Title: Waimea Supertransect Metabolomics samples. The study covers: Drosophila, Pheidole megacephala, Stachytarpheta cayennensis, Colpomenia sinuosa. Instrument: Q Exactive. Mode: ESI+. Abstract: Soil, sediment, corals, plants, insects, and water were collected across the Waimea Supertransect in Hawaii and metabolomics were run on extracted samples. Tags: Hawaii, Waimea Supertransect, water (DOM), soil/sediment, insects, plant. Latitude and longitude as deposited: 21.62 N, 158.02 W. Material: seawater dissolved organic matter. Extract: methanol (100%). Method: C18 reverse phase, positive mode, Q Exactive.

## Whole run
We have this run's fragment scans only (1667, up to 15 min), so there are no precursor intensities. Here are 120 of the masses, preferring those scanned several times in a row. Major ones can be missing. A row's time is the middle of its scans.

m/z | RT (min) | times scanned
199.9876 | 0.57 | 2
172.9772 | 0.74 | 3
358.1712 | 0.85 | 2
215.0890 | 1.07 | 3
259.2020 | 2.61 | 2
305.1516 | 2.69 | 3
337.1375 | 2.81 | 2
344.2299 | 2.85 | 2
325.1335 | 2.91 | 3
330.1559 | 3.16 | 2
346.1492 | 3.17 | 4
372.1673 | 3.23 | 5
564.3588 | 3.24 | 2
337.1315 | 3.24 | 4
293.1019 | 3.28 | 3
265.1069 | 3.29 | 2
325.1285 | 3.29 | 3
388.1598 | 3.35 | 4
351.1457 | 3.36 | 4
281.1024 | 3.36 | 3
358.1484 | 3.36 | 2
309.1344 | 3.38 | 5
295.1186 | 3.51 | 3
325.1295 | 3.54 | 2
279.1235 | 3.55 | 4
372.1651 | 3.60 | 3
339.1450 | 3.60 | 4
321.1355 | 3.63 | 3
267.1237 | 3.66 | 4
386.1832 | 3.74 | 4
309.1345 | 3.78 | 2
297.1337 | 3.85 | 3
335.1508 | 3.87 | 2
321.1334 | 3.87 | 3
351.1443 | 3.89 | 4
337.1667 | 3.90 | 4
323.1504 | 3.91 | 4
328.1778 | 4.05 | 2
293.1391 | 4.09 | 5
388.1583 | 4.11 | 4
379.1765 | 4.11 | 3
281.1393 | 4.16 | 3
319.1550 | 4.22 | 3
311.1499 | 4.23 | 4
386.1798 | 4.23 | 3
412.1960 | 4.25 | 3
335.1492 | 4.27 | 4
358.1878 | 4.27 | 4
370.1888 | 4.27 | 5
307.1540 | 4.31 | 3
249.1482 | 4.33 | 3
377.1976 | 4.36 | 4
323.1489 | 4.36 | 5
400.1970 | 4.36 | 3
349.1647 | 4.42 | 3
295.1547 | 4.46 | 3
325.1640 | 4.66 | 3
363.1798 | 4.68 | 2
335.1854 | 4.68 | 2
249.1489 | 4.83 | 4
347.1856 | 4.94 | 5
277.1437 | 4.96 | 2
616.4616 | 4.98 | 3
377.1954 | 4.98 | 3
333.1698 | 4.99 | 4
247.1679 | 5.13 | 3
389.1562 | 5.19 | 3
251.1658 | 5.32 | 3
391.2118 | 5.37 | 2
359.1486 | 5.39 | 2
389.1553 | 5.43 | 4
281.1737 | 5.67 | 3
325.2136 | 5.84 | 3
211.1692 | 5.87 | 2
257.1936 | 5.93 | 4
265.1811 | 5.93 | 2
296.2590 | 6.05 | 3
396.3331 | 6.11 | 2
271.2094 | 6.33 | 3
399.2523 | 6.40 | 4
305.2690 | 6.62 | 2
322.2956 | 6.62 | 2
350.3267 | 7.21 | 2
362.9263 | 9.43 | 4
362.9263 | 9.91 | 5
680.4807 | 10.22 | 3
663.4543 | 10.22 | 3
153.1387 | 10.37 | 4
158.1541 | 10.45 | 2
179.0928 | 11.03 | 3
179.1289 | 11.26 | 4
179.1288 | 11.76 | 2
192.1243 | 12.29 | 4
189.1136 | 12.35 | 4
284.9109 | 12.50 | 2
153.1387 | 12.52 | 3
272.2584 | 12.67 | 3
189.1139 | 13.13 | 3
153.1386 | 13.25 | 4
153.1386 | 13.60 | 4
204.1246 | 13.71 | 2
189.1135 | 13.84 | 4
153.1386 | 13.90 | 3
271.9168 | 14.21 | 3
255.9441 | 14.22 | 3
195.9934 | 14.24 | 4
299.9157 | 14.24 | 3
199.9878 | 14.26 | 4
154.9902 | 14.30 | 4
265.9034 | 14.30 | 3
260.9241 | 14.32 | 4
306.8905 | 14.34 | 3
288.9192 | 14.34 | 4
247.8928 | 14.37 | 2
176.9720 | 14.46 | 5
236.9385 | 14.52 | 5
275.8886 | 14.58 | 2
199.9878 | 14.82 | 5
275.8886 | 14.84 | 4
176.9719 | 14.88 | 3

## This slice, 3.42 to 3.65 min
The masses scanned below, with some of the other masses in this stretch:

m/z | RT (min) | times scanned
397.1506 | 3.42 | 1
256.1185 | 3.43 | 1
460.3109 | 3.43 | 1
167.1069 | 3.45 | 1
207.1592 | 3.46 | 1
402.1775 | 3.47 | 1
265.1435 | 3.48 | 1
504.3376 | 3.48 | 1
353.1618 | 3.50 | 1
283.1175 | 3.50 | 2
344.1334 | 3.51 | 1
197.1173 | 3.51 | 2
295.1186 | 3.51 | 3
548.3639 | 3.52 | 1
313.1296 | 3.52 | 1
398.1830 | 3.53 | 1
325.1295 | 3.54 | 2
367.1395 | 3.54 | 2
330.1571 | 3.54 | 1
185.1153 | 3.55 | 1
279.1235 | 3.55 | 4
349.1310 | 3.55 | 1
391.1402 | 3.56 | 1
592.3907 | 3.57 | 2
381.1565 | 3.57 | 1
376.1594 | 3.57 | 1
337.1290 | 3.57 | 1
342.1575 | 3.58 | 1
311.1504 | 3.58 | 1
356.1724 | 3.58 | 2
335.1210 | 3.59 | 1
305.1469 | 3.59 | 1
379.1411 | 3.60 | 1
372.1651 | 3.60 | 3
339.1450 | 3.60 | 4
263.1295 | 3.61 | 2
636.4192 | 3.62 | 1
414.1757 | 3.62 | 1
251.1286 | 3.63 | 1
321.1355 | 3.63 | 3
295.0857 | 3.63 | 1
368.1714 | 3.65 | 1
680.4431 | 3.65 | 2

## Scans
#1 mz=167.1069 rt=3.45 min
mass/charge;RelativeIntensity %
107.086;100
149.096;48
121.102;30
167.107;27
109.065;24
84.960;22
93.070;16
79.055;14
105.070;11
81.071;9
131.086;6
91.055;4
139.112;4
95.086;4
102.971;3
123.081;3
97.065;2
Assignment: The ion is C10H15O2+. Estimated probability 1.00.
Peak assignments:
- 79.055 C6H7+ (C4H8O2 lost)
- 81.071 C6H9+ (C4H6O2 lost)
- 91.055 C7H7+ (C3H8O2 lost)
- 93.070 C7H9+ (C3H6O2 lost)
- 105.070 C8H9+ (C2H6O2 lost)
- 107.086 C8H11+ (C2H4O2 lost)
- 109.065 C7H9O+ (C3H6O lost)
- 121.102 C9H13+ (CH2O2 lost)
- 131.086 C10H11+ (2 H2O lost)
- 149.096 C10H13O+ (H2O lost)
- 167.107 C10H15O2+ (precursor)

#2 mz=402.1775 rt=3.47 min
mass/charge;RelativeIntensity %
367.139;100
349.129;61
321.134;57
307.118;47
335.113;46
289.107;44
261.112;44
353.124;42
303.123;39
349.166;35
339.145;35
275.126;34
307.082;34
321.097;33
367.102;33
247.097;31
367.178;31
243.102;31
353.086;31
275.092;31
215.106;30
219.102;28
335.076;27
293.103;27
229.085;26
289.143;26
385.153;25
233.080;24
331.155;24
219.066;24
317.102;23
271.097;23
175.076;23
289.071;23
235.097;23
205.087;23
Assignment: Likely formula C18H24O9 ([M+NH4]+, ion C18H28NO9+). Estimated probability 0.95.
Peak assignments:
- 175.076 C11H11O2+
- 205.087 C12H13O3+ (C6H15NO6 lost)
- 215.106 C14H15O2+
- 219.066 C12H11O4+
- 219.102 C13H15O3+ (C5H13NO6 lost)
- 235.097 C13H15O4+ (C5H13NO5 lost)
- 243.102 C15H15O3+
- 261.112 C15H17O4+
- 271.097 C16H15O4+
- 275.092 C15H15O5+
- 289.071 C15H13O6+
- 289.107 C16H17O5+
- 289.143 C17H21O4+
- 293.103 C15H17O6+
- 303.123 C17H19O5+
- 307.082 C15H15O7+
- 307.118 C16H19O6+
- 317.102 C17H17O6+
- 321.097 C16H17O7+
- 321.134 C17H21O6+
- 335.113 C17H19O7+
- 339.145 C17H23O7+ (CH5NO2 lost)
- 349.129 C18H21O7+ (2 H2O + NH3 lost)
- 353.124 C17H21O8+
- 367.139 C18H23O8+ (H2O + NH3 lost)
- 385.153 C18H25O9+ (NH3 lost)

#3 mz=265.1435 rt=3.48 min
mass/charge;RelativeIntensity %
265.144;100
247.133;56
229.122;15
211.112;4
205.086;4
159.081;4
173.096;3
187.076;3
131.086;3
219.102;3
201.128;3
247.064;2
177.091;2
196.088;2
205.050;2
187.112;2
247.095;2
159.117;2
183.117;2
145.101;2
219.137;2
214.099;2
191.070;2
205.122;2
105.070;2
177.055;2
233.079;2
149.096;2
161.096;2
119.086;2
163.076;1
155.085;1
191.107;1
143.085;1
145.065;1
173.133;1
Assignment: Likely formula C15H20O4 ([M+H]+, ion C15H21O4+). Estimated probability 0.92.
Peak assignments:
- 131.086 C10H11+ (C5H10O4 lost)
- 159.081 C11H11O+ (C4H10O3 lost)
- 173.096 C12H13O+ (C3H8O3 lost)
- 177.091 C11H13O2+ (C4H8O2 lost)
- 187.076 C12H11O2+
- 187.112 C13H15O+ (C2H6O3 lost)
- 201.128 C14H17O+ (CH2O2 + H2O lost)
- 211.112 C15H15O+ (3 H2O lost)
- 219.102 C13H15O3+ (C2H6O lost)
- 229.122 C15H17O2+ (2 H2O lost)
- 247.133 C15H19O3+ (H2O lost)
- 265.144 C15H21O4+ (precursor)
Structure candidates for C15H20O4 [M+H]+, most likely first:
- Burrodin, C=C1C(=O)OC2CC(C)C3C(O)CC(=O)C3(C)CC12: 0.06
- CC1Cc2c(c(O)c3c(c2C(C)(C)O)OC(C)C3)O1: 0.04
- CC1Cc2c(CCCO)c3c(c(O)c2O1)CC(C)O3: 0.04
- CC1Cc2c(c(O)c3c(c2C(C)CO)OC(C)C3)O1: 0.03
- something else: 0.83

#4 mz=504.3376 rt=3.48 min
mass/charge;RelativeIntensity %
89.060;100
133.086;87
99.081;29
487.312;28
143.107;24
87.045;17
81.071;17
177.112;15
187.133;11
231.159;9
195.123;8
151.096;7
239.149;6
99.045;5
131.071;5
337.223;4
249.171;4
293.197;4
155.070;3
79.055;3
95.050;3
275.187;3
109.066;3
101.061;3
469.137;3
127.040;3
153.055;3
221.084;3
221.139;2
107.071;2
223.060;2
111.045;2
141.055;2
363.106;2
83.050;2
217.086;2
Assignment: Likely formula C22H46O11 ([M+NH4]+, ion C22H50NO11+). Estimated probability 0.99. Class: Organooxygen compounds.
Peak assignments:
- 81.071 C6H9+
- 87.045 C4H7O2+
- 89.060 C4H9O2+
- 99.045 C5H7O2+
- 99.081 C6H11O+
- 131.071 C6H11O3+
- 133.086 C6H13O3+
- 143.107 C8H15O2+
- 151.096 C6H15O4+
- 177.112 C8H17O4+
- 187.133 C10H19O3+
- 195.123 C8H19O5+
- 231.159 C12H23O4+
- 239.149 C10H23O6+
- 249.171 C12H25O5+
- 487.312 C22H47O11+ (NH3 lost)

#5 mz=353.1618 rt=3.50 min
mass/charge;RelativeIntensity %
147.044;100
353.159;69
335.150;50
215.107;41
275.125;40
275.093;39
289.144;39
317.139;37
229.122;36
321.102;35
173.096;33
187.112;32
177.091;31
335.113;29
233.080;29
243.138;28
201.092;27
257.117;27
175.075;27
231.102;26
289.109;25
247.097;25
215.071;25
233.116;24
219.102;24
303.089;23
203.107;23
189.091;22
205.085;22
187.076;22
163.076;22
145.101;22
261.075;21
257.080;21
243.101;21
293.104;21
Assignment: Likely formula C18H24O7 ([M+H]+, ion C18H25O7+). Estimated probability 0.91.
Peak assignments:
- 145.101 C11H13+
- 147.044 C9H7O2+
- 163.076 C10H11O2+ (C8H14O5 lost)
- 173.096 C12H13O+ (C6H12O6 lost)
- 175.075 C11H11O2+ (C7H14O5 lost)
- 177.091 C11H13O2+ (C7H12O5 lost)
- 187.076 C12H11O2+ (C6H14O5 lost)
- 187.112 C13H15O+ (C5H10O6 lost)
- 189.091 C12H13O2+ (C6H12O5 lost)
- 201.092 C13H13O2+ (C5H12O5 lost)
- 203.107 C13H15O2+ (C5H10O5 lost)
- 215.107 C14H15O2+ (C4H10O5 lost)
- 219.102 C13H15O3+ (C5H10O4 lost)
- 231.102 C14H15O3+ (C4H10O4 lost)
- 243.138 C16H19O2+ (C2H6O5 lost)
- 247.097 C14H15O4+ (C4H10O3 lost)
- 275.093 C15H15O5+
- 289.109 C16H17O5+
- 289.144 C17H21O4+ (CH2O2 + H2O lost)
- 293.104 C15H17O6+ (C3H8O lost)
- 317.139 C18H21O5+ (2 H2O lost)
- 335.150 C18H23O6+ (H2O lost)
- 353.159 C18H25O7+ (precursor)

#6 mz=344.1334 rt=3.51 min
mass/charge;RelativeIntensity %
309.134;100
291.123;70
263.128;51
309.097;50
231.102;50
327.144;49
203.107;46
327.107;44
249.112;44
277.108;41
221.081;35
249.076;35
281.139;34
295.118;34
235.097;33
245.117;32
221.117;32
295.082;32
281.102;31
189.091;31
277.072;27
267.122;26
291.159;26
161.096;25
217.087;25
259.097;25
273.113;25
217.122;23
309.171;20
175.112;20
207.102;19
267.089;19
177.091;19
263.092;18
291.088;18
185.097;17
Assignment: Reads as metal adduct ion. Estimated probability 0.56.

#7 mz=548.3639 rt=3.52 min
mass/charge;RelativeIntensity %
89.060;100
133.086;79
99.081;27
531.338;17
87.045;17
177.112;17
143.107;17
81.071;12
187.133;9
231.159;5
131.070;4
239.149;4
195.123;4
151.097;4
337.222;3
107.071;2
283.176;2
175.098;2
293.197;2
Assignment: Likely formula C24H50O12 ([M+NH4]+, ion C24H54NO12+). Estimated probability 0.99.
Peak assignments:
- 81.071 C6H9+
- 87.045 C4H7O2+
- 89.060 C4H9O2+
- 99.081 C6H11O+
- 131.070 C6H11O3+
- 133.086 C6H13O3+
- 143.107 C8H15O2+
- 177.112 C8H17O4+
- 187.133 C10H19O3+
- 195.123 C8H19O5+
- 231.159 C12H23O4+
- 239.149 C10H23O6+
- 531.338 C24H51O12+ (NH3 lost)

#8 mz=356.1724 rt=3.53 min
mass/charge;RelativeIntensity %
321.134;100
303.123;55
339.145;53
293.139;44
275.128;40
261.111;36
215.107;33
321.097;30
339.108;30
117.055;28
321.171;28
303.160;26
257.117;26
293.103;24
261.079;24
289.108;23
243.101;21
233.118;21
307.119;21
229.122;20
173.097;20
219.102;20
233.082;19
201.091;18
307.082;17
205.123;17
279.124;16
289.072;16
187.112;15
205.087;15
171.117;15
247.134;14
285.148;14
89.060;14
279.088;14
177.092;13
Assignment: Probably not a sample metabolite as such: calcium adduct ion, CaC13H32O8+. Estimated probability 0.91.

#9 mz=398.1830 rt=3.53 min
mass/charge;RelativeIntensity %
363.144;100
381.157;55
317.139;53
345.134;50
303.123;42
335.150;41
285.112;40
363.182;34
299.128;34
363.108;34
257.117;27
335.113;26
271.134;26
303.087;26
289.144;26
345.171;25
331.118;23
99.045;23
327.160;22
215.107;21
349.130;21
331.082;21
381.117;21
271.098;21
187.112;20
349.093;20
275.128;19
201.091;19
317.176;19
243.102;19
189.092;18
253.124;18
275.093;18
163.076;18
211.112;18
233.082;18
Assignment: Likely formula C19H24O8 ([M+NH4]+, ion C19H28NO8+). Estimated probability 0.95.
Peak assignments:
- 99.045 C5H7O2+
- 163.076 C10H11O2+
- 187.112 C13H15O+
- 189.092 C12H13O2+
- 201.091 C13H13O2+ (C6H15NO6 lost)
- 211.112 C15H15O+
- 215.107 C14H15O2+ (C5H13NO6 lost)
- 233.082 C13H13O4+ (C6H15NO4 lost)
- 253.124 C17H17O2+
- 257.117 C16H17O3+
- 271.098 C16H15O4+
- 271.134 C17H19O3+
- 275.128 C16H19O4+ (C3H9NO4 lost)
- 285.112 C17H17O4+
- 289.144 C17H21O4+ (C2H7NO4 lost)
- 299.128 C18H19O4+
- 303.087 C16H15O6+
- 303.123 C17H19O5+
- 317.139 C18H21O5+
- 331.118 C18H19O6+
- 335.113 C17H19O7+
- 335.150 C18H23O6+ (CH5NO2 lost)
- 345.134 C19H21O6+ (2 H2O + NH3 lost)
- 349.130 C18H21O7+
- 363.144 C19H23O7+ (H2O + NH3 lost)
- 381.157 C19H25O8+ (NH3 lost)

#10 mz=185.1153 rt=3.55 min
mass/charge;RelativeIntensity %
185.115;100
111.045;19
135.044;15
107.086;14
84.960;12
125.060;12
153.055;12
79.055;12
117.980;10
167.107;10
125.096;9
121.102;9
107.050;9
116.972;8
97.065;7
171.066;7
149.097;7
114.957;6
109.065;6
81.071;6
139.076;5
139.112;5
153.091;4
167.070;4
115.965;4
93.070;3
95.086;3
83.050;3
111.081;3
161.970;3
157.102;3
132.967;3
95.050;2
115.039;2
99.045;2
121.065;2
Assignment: Low-mass fragments fit 115.039 C5H7O3+, 111.045 C6H7O2+, 109.065 C7H9O+.

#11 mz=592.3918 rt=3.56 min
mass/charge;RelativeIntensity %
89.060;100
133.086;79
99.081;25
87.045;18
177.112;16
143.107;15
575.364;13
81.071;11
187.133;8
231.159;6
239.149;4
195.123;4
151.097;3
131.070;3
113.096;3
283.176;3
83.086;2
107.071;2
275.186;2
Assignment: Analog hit: dodecaethylene glycol | OCCOCCOCCOCCOCCOCCOCCOCCOCCOCCOCCOCCO | [M+NH4]+ | delta +28.0313 | +C2H4. Likely C26H54O13, observed as [M+NH4]+. The link is tentative.
Peak assignments:
- 87.045 C4H7O2+
- 89.060 C4H9O2+
- 131.070 C6H11O3+
- 133.086 C6H13O3+
- 177.112 C8H17O4+
- 575.364 C26H55O13+ (NH3 lost)

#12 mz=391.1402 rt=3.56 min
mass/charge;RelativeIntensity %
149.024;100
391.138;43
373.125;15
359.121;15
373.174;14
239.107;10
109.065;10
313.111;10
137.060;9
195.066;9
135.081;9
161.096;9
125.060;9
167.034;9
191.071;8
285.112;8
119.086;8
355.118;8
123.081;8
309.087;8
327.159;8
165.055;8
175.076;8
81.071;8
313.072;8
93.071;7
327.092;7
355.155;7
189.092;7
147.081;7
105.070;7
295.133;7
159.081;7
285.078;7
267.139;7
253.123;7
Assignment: Best ion formula, uncertain: C20H23O8+. A better scan would help confirm this. Estimated probability 0.83.
Peak assignments:
- 81.071 C6H9+
- 93.071 C7H9+
- 105.070 C8H9+
- 109.065 C7H9O+
- 119.086 C9H11+
- 123.081 C8H11O+
- 125.060 C7H9O2+
- 135.081 C9H11O+
- 137.060 C8H9O2+
- 147.081 C10H11O+
- 149.024 C8H5O3+
- 159.081 C11H11O+
- 161.096 C11H13O+
- 165.055 C9H9O3+
- 167.034 C8H7O4+
- 175.076 C11H11O2+
- 189.092 C12H13O2+
- 191.071 C11H11O3+
- 195.066 C10H11O4+ (C10H12O4 lost)
- 239.107 C16H15O2+ (C4H8O6 lost)
- 253.123 C17H17O2+ (C3H6O6 lost)
- 267.139 C18H19O2+ (C2H4O6 lost)
- 285.078 C16H13O5+ (C4H10O3 lost)
- 285.112 C17H17O4+ (C3H6O4 lost)
- 295.133 C19H19O3+ (CH4O5 lost)
- 313.072 C17H13O6+
- 355.118 C20H19O6+ (2 H2O lost)
- 391.138 C20H23O8+ (precursor)
Structure candidates for C20H22O8 [M+H]+, most likely first:
- Cordyanhydride A, CCC=CC1=C(CC(CC)CC2=C(CCC(=O)O)C(=O)OC2=O)C(=O)OC1=O: 0.10
- something else: 0.90

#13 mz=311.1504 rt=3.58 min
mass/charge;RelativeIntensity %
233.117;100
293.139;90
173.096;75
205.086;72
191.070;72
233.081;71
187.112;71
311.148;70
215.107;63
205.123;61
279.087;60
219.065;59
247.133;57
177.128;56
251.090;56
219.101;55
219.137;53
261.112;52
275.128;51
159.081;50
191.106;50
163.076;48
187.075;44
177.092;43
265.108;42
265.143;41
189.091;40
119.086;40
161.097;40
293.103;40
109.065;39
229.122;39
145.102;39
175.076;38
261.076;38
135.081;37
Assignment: Likely formula C16H22O6 ([M+H]+, ion C16H23O6+). Estimated probability 0.94.
Peak assignments:
- 109.065 C7H9O+
- 119.086 C9H11+ (C7H12O6 lost)
- 135.081 C9H11O+ (C7H12O5 lost)
- 145.102 C11H13+ (C5H10O6 lost)
- 159.081 C11H11O+ (C5H12O5 lost)
- 161.097 C11H13O+ (C5H10O5 lost)
- 163.076 C10H11O2+ (C6H12O4 lost)
- 173.096 C12H13O+ (C4H10O5 lost)
- 175.076 C11H11O2+ (C5H12O4 lost)
- 177.092 C11H13O2+ (C5H10O4 lost)
- 177.128 C12H17O+ (C4H6O5 lost)
- 187.112 C13H15O+ (C3H8O5 lost)
- 189.091 C12H13O2+ (C4H10O4 lost)
- 191.070 C11H11O3+ (C5H12O3 lost)
- 205.086 C12H13O3+ (C4H10O3 lost)
- 205.123 C13H17O2+ (C3H6O4 lost)
- 215.107 C14H15O2+
- 229.122 C15H17O2+
- 233.081 C13H13O4+
- 233.117 C14H17O3+ (C2H6O3 lost)
- 247.133 C15H19O3+ (CH2O2 + H2O lost)
- 261.112 C15H17O4+
- 265.108 C14H17O5+ (C2H6O lost)
- 275.128 C16H19O4+ (2 H2O lost)
- 293.139 C16H21O5+ (H2O lost)
- 311.148 C16H23O6+ (precursor)

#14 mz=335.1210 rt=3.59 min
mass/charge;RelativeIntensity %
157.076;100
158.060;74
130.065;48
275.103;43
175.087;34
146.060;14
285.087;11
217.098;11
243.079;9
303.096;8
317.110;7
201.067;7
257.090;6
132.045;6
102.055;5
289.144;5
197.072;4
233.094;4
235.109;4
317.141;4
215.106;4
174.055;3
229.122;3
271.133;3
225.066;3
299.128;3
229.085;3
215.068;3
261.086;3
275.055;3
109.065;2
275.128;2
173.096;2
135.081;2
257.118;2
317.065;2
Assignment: Probably not a sample metabolite as such: calcium adduct ion, CaC8H24N4O6Na+. Estimated probability 0.54.

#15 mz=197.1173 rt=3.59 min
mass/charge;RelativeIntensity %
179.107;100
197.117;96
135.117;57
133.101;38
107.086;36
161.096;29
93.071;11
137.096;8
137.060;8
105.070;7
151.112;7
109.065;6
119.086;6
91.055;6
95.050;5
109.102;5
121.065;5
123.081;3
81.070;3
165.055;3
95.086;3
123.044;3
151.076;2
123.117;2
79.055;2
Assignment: Loliolide, C11H16O3, [M+H]+, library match (level 2). SMILES C1(C)(C)CC(O)CC2(C)OC(=O)C=C12. Compound class: Benzofurans.
Peak assignments:
- 79.055 C6H7+ (C5H10O3 lost)
- 81.070 C6H9+ (C5H8O3 lost)
- 91.055 C7H7+ (C4H10O3 lost)
- 93.071 C7H9+ (C4H8O3 lost)
- 95.050 C6H7O+ (C5H10O2 lost)
- 95.086 C7H11+ (C4H6O3 lost)
- 105.070 C8H9+ (C3H8O3 lost)
- 107.086 C8H11+ (C3H6O3 lost)
- 109.065 C7H9O+ (C4H8O2 lost)
- 109.102 C8H13+ (C3H4O3 lost)
- 119.086 C9H11+ (C2H6O3 lost)
- 121.065 C8H9O+ (C3H8O2 lost)
- 123.044 C7H7O2+ (C4H10O lost)
- 123.081 C8H11O+ (C3H6O2 lost)
- 123.117 C9H15+ (C2H2O3 lost)
- 133.101 C10H13+ (CH2O2 + H2O lost)
- 135.117 C10H15+ (CH2O3 lost)
- 137.060 C8H9O2+ (C3H8O lost)
- 137.096 C9H13O+ (C2H4O2 lost)
- 151.076 C9H11O2+ (C2H6O lost)
- 151.112 C10H15O+ (CH2O2 lost)
- 161.096 C11H13O+ (2 H2O lost)
- 179.107 C11H15O2+ (H2O lost)
- 197.117 C11H17O3+ (precursor)

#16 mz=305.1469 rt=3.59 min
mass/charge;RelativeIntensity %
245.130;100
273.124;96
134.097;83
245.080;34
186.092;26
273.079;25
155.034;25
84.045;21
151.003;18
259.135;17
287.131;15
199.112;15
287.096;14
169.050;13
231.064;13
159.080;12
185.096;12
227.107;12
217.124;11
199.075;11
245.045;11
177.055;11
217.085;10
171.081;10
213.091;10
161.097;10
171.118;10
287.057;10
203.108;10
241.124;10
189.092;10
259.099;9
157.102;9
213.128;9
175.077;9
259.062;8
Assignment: Low-mass fragments fit 134.097 C9H12N+, 84.045 C4H6NO+. Possible markers: 84.045 (glutamate or glutamine fragment).

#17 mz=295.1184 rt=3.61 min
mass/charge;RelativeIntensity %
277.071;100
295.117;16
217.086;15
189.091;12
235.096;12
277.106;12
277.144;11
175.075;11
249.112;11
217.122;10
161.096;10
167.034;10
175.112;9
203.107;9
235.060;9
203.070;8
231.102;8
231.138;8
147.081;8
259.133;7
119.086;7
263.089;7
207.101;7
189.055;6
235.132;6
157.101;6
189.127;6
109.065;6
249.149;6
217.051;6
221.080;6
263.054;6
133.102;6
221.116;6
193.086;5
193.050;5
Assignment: The ion is C15H19O6+.

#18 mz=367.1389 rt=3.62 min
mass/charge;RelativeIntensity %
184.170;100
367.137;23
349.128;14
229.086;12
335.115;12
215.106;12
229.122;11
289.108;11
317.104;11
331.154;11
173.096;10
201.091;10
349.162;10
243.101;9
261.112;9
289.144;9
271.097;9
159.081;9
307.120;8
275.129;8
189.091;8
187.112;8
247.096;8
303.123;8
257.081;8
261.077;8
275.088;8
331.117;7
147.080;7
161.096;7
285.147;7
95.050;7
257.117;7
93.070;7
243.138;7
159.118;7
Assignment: The ion is C18H23O8+.

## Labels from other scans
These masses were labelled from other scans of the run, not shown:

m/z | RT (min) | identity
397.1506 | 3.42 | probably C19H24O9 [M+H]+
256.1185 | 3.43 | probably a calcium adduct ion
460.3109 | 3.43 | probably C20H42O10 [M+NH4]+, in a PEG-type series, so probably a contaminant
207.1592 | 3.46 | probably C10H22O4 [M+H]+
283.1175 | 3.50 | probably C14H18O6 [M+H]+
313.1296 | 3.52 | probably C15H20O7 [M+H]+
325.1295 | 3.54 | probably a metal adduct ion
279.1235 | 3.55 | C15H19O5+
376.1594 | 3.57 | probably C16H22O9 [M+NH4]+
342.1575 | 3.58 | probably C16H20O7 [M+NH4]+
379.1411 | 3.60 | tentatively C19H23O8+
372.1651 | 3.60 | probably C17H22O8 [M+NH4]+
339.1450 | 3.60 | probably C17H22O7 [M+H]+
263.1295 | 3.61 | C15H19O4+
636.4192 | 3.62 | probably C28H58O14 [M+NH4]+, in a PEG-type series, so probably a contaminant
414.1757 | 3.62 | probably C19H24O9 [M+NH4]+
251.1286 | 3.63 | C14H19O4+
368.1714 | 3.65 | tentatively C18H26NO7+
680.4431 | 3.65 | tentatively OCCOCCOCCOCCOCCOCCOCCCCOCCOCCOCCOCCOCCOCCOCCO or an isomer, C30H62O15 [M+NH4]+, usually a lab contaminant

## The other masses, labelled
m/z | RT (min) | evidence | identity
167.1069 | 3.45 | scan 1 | C10H15O2+
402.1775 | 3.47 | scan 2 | probably C18H24O9 [M+NH4]+
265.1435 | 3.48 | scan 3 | probably C15H20O4 [M+H]+
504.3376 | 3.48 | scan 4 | probably C22H46O11 [M+NH4]+, in a PEG-type series, so probably a contaminant
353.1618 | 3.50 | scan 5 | probably C18H24O7 [M+H]+
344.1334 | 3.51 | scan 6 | probably a metal adduct ion
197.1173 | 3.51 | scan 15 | putatively Loliolide, C11H16O3 [M+H]+
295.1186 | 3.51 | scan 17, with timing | probably [M+H-H2O]+ of the molecule that gives 313.1296 (C15H20O7)
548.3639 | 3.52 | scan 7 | probably C24H50O12 [M+NH4]+, in a PEG-type series, so probably a contaminant
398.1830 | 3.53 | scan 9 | probably C19H24O8 [M+NH4]+
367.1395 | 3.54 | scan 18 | probably C18H23O8+
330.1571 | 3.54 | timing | probably [M+NH4]+ of the molecule that gives 313.1296 (C15H20O7)
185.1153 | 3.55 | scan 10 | not assigned
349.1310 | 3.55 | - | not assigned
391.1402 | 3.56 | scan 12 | tentatively C20H23O8+
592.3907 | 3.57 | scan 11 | probably C26H54O13 [M+NH4]+, in a PEG-type series, so probably a contaminant
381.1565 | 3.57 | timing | probably [M+H]+ of the molecule that gives 398.1830 (C19H24O8)
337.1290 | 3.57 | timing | probably [M+H-H2O]+ of the molecule that gives 372.1651 (C17H22O8)
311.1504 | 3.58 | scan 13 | probably C16H22O6 [M+H]+
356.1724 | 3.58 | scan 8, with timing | probably [M+NH4]+ of the molecule that gives 339.1450 (C17H22O7)
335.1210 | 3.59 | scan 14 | probably a calcium adduct ion
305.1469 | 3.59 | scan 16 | not assigned
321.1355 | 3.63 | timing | probably [M+H-H2O]+ of the molecule that gives 339.1450 (C17H22O7)
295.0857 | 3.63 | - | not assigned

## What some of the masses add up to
- At 3.52 min, 3 masses probably come from one molecule, C15H20O7: 313.1296 [M+H]+, 330.1571 [M+NH4]+ and 295.1186 [M+H-H2O]+.
- At 3.53 min, 2 masses probably come from one molecule, C19H24O8: 398.1830 [M+NH4]+ and 381.1565 [M+H]+.
- At 3.60 min, 2 masses probably come from one molecule, C17H22O8: 372.1651 [M+NH4]+ and 337.1290 [M+H-H2O]+.
- At 3.60 min, 3 masses probably come from one molecule, C17H22O7: 339.1450 [M+H]+, 356.1724 [M+NH4]+ and 321.1355 [M+H-H2O]+.